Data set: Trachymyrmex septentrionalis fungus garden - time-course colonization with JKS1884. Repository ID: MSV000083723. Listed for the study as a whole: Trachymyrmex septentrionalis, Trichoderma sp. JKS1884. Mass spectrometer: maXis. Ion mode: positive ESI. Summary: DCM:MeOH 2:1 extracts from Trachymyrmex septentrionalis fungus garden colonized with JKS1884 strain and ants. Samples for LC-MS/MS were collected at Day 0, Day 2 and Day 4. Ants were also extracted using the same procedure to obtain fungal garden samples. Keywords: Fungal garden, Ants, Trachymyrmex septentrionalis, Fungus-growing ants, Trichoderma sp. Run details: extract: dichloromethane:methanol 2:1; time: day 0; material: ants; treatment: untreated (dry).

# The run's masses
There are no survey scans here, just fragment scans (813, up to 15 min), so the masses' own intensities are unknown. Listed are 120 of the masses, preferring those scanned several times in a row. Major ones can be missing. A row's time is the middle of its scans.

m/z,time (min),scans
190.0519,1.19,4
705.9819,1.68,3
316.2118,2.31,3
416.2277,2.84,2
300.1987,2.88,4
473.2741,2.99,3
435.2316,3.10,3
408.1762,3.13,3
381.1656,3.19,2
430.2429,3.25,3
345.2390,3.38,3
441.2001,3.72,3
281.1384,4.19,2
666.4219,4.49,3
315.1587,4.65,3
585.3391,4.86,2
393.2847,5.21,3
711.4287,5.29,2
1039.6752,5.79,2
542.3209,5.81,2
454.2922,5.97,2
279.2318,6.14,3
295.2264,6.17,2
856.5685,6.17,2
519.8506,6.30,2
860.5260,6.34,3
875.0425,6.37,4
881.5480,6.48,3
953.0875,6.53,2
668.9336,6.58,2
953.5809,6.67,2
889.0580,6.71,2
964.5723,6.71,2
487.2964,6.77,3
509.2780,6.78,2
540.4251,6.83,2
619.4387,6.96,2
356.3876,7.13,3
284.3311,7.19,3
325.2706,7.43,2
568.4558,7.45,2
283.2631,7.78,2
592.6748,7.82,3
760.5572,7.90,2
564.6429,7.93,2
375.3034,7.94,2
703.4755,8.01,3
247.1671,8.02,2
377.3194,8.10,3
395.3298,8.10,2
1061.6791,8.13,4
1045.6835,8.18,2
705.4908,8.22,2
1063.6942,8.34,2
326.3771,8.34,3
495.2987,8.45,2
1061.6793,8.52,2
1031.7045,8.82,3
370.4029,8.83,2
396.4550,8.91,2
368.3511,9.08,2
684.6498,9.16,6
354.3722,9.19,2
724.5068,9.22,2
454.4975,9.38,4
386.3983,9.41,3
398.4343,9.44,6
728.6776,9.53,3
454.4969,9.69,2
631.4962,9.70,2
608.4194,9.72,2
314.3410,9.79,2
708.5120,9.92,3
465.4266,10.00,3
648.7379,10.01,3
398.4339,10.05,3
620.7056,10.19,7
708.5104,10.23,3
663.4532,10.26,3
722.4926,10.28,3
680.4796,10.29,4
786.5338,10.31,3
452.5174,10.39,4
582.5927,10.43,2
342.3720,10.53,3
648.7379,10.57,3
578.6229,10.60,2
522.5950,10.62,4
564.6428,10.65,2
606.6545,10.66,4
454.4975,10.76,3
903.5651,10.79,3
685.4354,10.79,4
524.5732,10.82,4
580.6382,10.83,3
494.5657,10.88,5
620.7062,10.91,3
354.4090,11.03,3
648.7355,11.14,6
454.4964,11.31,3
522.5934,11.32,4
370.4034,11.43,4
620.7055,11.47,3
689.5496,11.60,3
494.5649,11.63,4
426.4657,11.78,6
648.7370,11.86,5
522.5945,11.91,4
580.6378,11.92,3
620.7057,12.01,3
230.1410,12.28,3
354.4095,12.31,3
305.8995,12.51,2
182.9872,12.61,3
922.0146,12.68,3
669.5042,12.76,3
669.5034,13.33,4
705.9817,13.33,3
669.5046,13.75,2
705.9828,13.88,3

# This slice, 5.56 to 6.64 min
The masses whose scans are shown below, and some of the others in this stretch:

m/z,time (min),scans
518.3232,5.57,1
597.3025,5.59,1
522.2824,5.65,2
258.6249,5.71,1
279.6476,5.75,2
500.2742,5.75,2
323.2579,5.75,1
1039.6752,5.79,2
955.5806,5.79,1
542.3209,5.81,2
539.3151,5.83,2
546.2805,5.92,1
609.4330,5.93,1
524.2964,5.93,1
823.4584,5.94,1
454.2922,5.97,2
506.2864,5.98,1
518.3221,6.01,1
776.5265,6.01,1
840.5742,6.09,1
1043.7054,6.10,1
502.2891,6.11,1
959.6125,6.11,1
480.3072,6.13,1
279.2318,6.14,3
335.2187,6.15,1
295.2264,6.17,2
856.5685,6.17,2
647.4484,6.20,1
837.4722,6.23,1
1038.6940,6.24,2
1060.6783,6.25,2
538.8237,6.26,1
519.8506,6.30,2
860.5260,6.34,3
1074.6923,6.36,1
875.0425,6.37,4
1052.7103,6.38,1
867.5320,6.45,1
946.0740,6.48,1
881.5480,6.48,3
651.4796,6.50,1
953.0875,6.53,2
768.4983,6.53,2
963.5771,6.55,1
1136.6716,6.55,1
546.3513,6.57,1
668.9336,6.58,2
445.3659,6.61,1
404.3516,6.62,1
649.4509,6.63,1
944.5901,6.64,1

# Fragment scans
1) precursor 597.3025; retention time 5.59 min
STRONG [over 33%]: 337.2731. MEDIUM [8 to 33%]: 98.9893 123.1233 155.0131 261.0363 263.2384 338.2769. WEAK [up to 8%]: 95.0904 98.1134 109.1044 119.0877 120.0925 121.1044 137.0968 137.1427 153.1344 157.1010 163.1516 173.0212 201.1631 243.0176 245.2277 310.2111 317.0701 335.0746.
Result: Ion formula probably C27H50O12P+. This scan alone may not settle the call.

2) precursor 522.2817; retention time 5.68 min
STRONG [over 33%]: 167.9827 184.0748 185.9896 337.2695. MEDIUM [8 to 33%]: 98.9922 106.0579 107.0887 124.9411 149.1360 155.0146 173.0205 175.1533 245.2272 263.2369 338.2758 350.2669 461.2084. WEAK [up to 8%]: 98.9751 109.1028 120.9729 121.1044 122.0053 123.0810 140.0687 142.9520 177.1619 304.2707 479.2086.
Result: Tentatively the lipid LPS 18:2 (C24H44NO9P, [M+H]+). This scan alone may not settle the call. Confidence 0.69.
Annotated peaks: 109.1028 = C8H13+; 123.0810 = C8H11O+; 184.0748 = C5H15NO4P+; 245.2272 = C18H29+; 263.2369 = C18H31O+

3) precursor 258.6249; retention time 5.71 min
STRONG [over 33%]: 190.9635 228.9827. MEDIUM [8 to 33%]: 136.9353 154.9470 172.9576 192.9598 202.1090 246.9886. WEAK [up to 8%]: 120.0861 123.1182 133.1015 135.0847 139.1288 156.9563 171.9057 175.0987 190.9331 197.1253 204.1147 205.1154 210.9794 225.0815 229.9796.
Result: Reads as inorganic or metal-containing ion. Confidence 0.80.

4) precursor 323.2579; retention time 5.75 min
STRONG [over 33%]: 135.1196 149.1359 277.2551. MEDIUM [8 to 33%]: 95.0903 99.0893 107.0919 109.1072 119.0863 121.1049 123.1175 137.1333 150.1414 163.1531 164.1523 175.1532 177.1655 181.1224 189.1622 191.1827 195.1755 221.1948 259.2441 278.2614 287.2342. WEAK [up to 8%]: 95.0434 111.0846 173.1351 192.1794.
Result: Ion formula C20H35O3+; adduct and structure open. This scan alone may not settle the call. Much of the strong signal is not assigned to this ion.

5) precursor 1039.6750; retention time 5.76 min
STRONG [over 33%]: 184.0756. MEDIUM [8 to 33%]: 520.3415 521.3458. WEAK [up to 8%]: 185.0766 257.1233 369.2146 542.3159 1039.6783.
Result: Ion formula probably C52H101N2O14P2+. Confidence 0.78.
Annotated peaks: 184.0756 = C12H10NO+; 1039.6783 = C52H101N2O14P2+ precursor

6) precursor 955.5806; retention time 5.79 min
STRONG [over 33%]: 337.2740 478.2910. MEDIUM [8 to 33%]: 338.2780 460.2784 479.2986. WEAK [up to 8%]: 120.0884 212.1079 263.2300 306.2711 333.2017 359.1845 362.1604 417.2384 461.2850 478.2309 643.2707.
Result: Ion formula probably C46H89N2O14P2+. Confidence 0.82.
Annotated peaks: 212.1079 = C14H14NO+; 337.2740 = C21H37O3+

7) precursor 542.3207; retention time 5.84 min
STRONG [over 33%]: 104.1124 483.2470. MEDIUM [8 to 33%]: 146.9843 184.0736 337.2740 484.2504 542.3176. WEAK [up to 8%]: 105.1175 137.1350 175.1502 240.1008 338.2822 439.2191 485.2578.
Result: Ion formula probably C26H50NNaO7P+.

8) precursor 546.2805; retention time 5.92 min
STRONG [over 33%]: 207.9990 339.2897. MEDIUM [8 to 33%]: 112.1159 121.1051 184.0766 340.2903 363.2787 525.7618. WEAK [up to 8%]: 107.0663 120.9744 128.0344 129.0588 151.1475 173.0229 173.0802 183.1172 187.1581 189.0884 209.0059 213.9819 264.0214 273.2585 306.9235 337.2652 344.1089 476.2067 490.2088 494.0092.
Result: Tentatively the lipid PS O-18:1 (C24H46NO9P, [M+Na]+). This ion alone may not settle the call. Confidence 0.68.
Annotated peaks: 128.0344 = C5H6NO3+; 173.0802 = C6H14NaO4+; 183.1172 = C14H15+; 184.0766 = C12H10NO+; 189.0884 = C10H14NaO2+; 207.9990 = C3H8NNaO6P+; 344.1089 = C9H24NNaO9P+; 476.2067 = C19H36NNaO9P+ loss of C5H10

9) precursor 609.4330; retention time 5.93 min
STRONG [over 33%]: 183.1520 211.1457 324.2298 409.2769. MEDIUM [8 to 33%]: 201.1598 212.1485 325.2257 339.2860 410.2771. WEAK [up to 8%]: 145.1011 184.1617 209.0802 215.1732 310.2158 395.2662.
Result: Ion C31H57N6O6+, likely [M+H]+ of C31H56N6O6; structure open. Confidence 0.80.
Annotated peaks: 211.1457 = C11H19N2O2+; 324.2298 = C17H30N3O3+; 325.2257 = C16H29N4O3+; 409.2769 = C16H37N6O6+; 410.2771 = C20H36N5O4+ loss of C11H21NO2
Candidates for C31H56N6O6 [M+H]+, with the chance of each: CCC(C)C(NC(=O)C1CCCN1)C(=O)NC(CC(C)C)C(=O)NC(C)(C)C(=O)N1CCCC1C(=O)NC(CO)C(C)C 0.12; something else 0.88

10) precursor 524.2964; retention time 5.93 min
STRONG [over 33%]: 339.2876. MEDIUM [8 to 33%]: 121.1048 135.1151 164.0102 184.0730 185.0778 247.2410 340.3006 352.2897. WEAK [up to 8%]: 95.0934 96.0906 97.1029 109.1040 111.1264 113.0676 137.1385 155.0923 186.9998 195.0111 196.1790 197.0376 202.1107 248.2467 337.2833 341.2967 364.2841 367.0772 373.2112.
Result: Comes out with scan 8, and the two masses fit one molecule, C24H46NO9P, as [M+Na]+ there and [M+H]+ here. That would make the ion C24H47NO9P+.

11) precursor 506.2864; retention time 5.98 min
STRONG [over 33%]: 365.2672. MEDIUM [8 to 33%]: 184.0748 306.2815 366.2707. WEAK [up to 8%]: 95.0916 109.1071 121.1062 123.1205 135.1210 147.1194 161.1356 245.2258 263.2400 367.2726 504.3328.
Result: Ion formula probably C24H45NO8P+. This scan alone may not settle the call.

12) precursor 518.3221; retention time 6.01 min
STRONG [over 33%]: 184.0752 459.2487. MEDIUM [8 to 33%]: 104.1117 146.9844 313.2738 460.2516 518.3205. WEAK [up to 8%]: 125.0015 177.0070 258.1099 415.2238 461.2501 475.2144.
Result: Tentatively the lipid LPC 16:0 (C24H50NO7P, [M+Na]+). Confidence 0.67.
Annotated peaks: 146.9844 = C4H4O4P+; 313.2738 = C19H37O3+; 415.2238 = C19H37NaO6P+ loss of C5H13NO; 459.2487 = C21H41NaO7P+ loss of C3H9N; 518.3205 = C24H50NNaO7P+ precursor

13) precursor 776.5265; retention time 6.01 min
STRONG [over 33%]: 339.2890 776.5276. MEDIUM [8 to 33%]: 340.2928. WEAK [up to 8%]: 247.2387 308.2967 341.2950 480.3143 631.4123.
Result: Ion formula probably C38H71N7NaO8+. This ion alone may not settle the call. Confidence 0.65.

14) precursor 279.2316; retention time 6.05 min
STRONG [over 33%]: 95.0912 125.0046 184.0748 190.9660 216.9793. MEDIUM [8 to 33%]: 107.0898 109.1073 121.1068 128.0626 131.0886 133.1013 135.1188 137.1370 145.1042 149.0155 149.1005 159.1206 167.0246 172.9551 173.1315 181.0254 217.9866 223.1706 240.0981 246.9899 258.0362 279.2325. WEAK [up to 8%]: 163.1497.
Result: Mass differences fit C4H8 to 223.1706. Low-mass fragments fit 163.1497 C12H19+, 133.1013 C10H13+. No formula scored well. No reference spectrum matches.

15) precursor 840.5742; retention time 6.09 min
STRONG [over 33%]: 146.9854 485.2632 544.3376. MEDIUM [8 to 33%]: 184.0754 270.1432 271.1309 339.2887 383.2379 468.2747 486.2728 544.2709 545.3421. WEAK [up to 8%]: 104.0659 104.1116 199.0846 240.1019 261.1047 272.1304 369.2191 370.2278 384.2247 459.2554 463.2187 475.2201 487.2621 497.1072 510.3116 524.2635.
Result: Ion formula probably C46H83NO10P+. Confidence 0.58.
Annotated peaks: 146.9854 = C4H4O4P+; 271.1309 = C10H24O6P+; 272.1304 = C16H18NO3+; 369.2191 = C20H34O4P+; 468.2747 = C21H43NO8P+; 524.2635 = C23H43NO10P+; 544.2709 = C26H43NO9P+

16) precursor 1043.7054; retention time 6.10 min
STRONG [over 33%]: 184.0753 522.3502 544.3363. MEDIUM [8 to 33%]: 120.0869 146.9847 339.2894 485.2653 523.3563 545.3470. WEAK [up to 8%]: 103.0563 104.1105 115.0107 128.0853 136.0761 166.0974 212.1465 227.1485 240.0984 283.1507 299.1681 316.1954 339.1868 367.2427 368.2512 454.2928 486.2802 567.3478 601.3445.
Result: Ion formula probably C52H105N2O14P2+. This scan alone may not settle the call. Confidence 0.88.
Annotated peaks: 136.0761 = C8H10NO+; 146.9847 = C4H4O4P+; 184.0753 = C5H15NO4P+; 339.2894 = C21H39O3+; 454.2928 = C21H45NO7P+

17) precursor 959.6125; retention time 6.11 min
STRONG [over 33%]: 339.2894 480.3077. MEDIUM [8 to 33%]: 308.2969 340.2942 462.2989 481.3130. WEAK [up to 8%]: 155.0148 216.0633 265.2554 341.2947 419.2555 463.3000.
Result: Ion formula probably C46H93N2O14P2+. Confidence 0.78. Likely class: Glycerophospholipids.
Annotated peaks: 216.0633 = C5H15NO6P+; 265.2554 = C18H33O+; 308.2969 = C20H38NO+; 339.2894 = C21H39O3+; 462.2989 = C23H45NO6P+

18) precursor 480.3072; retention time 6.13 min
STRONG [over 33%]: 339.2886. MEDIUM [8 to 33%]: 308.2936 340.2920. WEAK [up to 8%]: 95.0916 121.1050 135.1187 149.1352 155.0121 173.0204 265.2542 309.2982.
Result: [M+H]+ of LPE 18:1, C23H46NO7P (rule-based lipid annotation). The chain is known only by its carbons and double bonds.
Annotated peaks: 265.2542 = C18H33O+

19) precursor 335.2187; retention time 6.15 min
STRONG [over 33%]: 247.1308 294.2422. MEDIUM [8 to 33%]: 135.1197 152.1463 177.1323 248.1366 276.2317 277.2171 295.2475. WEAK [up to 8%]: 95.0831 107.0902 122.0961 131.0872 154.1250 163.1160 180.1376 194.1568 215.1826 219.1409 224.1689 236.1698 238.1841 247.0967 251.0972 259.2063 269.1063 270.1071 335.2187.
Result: Tentatively the lipid FA 18:2;O2 (C18H32O4, [M+Na]+).

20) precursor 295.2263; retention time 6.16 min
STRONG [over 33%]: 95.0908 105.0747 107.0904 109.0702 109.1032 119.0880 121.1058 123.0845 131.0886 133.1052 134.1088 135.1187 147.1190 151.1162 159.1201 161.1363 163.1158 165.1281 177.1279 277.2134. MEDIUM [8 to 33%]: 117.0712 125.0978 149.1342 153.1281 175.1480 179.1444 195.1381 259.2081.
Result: Ion formula C18H31O3+; adduct and structure open. This scan alone may not settle the call. Much of the strong signal is not assigned to this ion.

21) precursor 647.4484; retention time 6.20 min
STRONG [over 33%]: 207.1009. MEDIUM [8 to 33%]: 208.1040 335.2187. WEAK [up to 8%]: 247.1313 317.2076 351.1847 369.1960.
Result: Ion formula C36H64NaO8+; adduct and structure open. This scan alone may not settle the call. Confidence 0.90.
Annotated peaks: 207.1009 = C10H16NaO3+; 247.1313 = C13H20NaO3+

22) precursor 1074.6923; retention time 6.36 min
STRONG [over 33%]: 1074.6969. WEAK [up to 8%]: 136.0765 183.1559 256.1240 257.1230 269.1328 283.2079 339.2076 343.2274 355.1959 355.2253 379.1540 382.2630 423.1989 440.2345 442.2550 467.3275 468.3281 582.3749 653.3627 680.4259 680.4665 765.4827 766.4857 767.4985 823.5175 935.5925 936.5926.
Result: [M+Na]+ of C51H93N11O12; a weak lead is CCCCCCCC(=O)NC(C)(CC)C(=O)NCC(=O)NC(C(=O)NC(C)(C)C(=O)NCC(=O)NCC(=O)NC(C(=O)NC(C)(C)C(=O)NCC(=O)NC(C(=O)NC(CO)CC(C)C)C(C)CC)C(C)C)C(C)C or something close to it. This ion alone may not settle the call. Confidence 0.51.
Annotated peaks: 136.0765 = C8H10NO+; 1074.6969 = C51H93N11NaO12+ precursor

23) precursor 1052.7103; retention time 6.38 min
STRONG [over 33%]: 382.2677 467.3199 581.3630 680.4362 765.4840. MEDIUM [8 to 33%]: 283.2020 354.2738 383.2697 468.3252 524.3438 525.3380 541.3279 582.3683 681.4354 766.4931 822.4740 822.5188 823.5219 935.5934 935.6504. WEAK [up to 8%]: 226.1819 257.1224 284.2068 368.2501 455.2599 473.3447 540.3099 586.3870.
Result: Elutes with scan 22, and together they fit one molecule, C51H93N11O12, as [M+Na]+ there and [M+H]+ here. [M+H]+ of C51H93N11O12; a weak lead is CCCCCCCC(=O)NC(C)(CC)C(=O)NCC(=O)NC(C(=O)NC(C)(C)C(=O)NCC(=O)NCC(=O)NC(C(=O)NC(C)(C)C(=O)NCC(=O)NC(C(=O)NC(CO)CC(C)C)C(C)CC)C(C)C)C(C)C or something close to it. Confidence 0.52. Likely class: Polypeptides.
Annotated peaks: 226.1819 = C13H24NO2+; 822.4740 = C38H64N9O11+; 823.5219 = C41H71N6O11+; 935.5934 = C45H79N10O11+ loss of C6H15NO
Candidates for C51H93N11O12 [M+H]+, with the chance of each: CCCCCCCC(=O)NC(C)(CC)C(=O)NCC(=O)NC(C(=O)NC(C)(C)C(=O)NCC(=O)NCC(=O)NC(C(=O)NC(C)(C)C(=O)NCC(=O)NC(C(=O)NC(CO)CC(C)C)C(C)CC)C(C)C)C(C)C 0.31; Hypocrin NPDG G, CCCCCCCC(=O)NC(C)(C)C(=O)NCC(=O)NC(CC(C)C)C(=O)NC(C)(C)C(=O)NCC(=O)NCC(=O)NC(C(=O)NC(C)(C)C(=O)NCC(=O)NC(C(=O)NC(CO)CC(C)C)C(C)CC)C(C)C 0.04; something else 0.65

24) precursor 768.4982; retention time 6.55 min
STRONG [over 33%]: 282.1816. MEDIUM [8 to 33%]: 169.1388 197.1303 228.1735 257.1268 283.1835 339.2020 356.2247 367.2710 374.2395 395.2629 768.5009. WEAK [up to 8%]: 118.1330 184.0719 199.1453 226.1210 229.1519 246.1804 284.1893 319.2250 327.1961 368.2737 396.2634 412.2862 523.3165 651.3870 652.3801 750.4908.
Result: Ion formula probably C36H66N9O9+. Confidence 0.55.
Annotated peaks: 184.0719 = C7H10N3O3+; 197.1303 = C10H17N2O2+; 199.1453 = C10H19N2O2+; 395.2629 = C15H35N6O6+; 523.3165 = C26H43N4O7+; 651.3870 = C30H51N8O8+ loss of C6H15NO; 652.3801 = C29H50N9O8+ loss of C7H16O; 750.4908 = C36H64N9O8+ loss of H2O; 768.5009 = C36H66N9O9+ precursor

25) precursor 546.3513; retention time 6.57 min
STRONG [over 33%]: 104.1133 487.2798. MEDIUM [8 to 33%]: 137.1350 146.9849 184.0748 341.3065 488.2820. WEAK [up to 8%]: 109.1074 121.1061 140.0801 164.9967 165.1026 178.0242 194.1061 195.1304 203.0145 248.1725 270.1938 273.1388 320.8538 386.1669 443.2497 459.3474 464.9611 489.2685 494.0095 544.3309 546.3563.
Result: Likely the lipid LPC 18:0 (C26H54NO7P, [M+Na]+). This scan alone may not settle the call. Confidence 0.73.
Annotated peaks: 146.9849 = C4H4O4P+; 341.3065 = C21H41O3+; 487.2798 = C23H45NaO7P+ loss of C3H9N; 546.3563 = C26H54NNaO7P+ precursor

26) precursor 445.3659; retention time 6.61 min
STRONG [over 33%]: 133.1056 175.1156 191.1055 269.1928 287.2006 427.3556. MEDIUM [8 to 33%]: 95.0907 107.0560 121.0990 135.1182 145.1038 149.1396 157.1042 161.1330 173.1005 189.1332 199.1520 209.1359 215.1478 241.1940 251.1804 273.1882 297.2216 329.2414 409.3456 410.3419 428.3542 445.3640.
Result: Ion formula probably C29H49O3+. This scan alone may not settle the call. Much of the strong signal is not assigned to this ion.

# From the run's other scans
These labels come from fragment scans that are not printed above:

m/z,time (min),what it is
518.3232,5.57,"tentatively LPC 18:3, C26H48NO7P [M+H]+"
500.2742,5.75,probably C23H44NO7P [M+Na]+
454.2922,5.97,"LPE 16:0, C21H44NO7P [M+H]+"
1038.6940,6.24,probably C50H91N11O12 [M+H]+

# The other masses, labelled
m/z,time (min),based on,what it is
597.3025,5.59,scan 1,tentatively C27H50O12P+
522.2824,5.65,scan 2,"tentatively LPS 18:2, C24H44NO9P [M+H]+"
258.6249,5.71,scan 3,probably an inorganic or metal-containing ion
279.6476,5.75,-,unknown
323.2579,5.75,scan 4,probably C20H35O3+ (the spectrum may be mixed)
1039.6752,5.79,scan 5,tentatively C52H101N2O14P2+
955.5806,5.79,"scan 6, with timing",probably [2M+H]+ of the molecule that gives 500.2742 (C23H44NO7P)
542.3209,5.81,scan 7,tentatively C26H50NNaO7P+
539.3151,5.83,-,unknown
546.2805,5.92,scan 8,"tentatively PS O-18:1, C24H46NO9P [M+Na]+"
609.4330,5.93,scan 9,probably C31H56N6O6 [M+H]+
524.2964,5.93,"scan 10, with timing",probably [M+H]+ of the molecule that gives 546.2805 (tentatively PS O-18:1)
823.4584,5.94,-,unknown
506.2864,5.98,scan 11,tentatively C24H45NO8P+
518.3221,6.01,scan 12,"tentatively LPC 16:0, C24H50NO7P [M+Na]+"
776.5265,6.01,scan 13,tentatively C38H71N7NaO8+
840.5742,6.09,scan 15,tentatively C46H83NO10P+
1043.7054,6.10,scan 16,tentatively C52H105N2O14P2+
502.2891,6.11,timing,probably [M+Na]+ of the molecule that gives 480.3072 (LPE 18:1)
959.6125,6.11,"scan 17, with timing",probably [2M+H]+ of the molecule that gives 480.3072 (LPE 18:1)
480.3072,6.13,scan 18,"LPE 18:1, C23H46NO7P [M+H]+"
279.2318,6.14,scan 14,unknown
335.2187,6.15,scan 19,"tentatively FA 18:2;O2, C18H32O4 [M+Na]+"
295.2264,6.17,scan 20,probably C18H31O3+ (the spectrum may be mixed)
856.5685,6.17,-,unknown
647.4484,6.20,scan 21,probably C36H64NaO8+
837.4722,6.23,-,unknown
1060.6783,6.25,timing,probably [M+Na]+ of the molecule that gives 1038.6940 (C50H91N11O12)
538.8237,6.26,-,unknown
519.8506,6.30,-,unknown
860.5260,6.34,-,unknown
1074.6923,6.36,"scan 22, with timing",probably [M+Na]+ of the molecule that gives 1052.7103 (C51H93N11O12)
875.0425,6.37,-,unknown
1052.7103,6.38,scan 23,"tentatively CCCCCCCC(=O)NC(C)(CC)C(=O)NCC(=O)NC(C(=O)NC(C)(C)C(=O)NCC(=O)NCC(=O)NC(C(=O)NC(C)(C)C(=O)NCC(=O)NC(C(=O)NC(CO)CC(C)C)C(C)CC)C(C)C)C(C)C or an isomer, C51H93N11O12 [M+H]+"
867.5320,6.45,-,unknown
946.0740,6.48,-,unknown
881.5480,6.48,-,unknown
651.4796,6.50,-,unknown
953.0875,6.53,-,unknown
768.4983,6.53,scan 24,tentatively C36H66N9O9+
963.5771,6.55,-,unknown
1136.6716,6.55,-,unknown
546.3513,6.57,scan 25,"likely LPC 18:0, C26H54NO7P [M+Na]+"
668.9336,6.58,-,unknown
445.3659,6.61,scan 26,tentatively C29H49O3+ (the spectrum may be mixed)
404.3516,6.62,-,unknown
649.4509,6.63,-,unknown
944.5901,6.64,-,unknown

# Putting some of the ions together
- At 5.75 min, 2 masses probably come from one molecule, C23H44NO7P: 500.2742 [M+Na]+ and 955.5806 [2M+H]+.
- At 5.92 min, 2 masses probably come from one molecule, tentatively PS O-18:1 (C24H46NO9P): 546.2805 [M+Na]+ and 524.2964 [M+H]+.
- At 6.13 min, 3 masses probably come from one molecule, LPE 18:1 (C23H46NO7P): 480.3072 [M+H]+, 502.2891 [M+Na]+ and 959.6125 [2M+H]+.
- At 6.24 min, 2 masses probably come from one molecule, C50H91N11O12: 1038.6940 [M+H]+ and 1060.6783 [M+Na]+.
- At 6.38 min, 2 masses probably come from one molecule, tentatively CCCCCCCC(=O)NC(C)(CC)C(=O)NCC(=O)NC(C(=O)NC(C)(C)C(=O)NCC(=O)NCC(=O)NC(C(=O)NC(C)(C)C(=O)NCC(=O)NC(C(=O)NC(CO)CC(C)C)C(C)CC)C(C)C)C(C)C or an isomer (C51H93N11O12): 1052.7103 [M+H]+ and 1074.6923 [M+Na]+.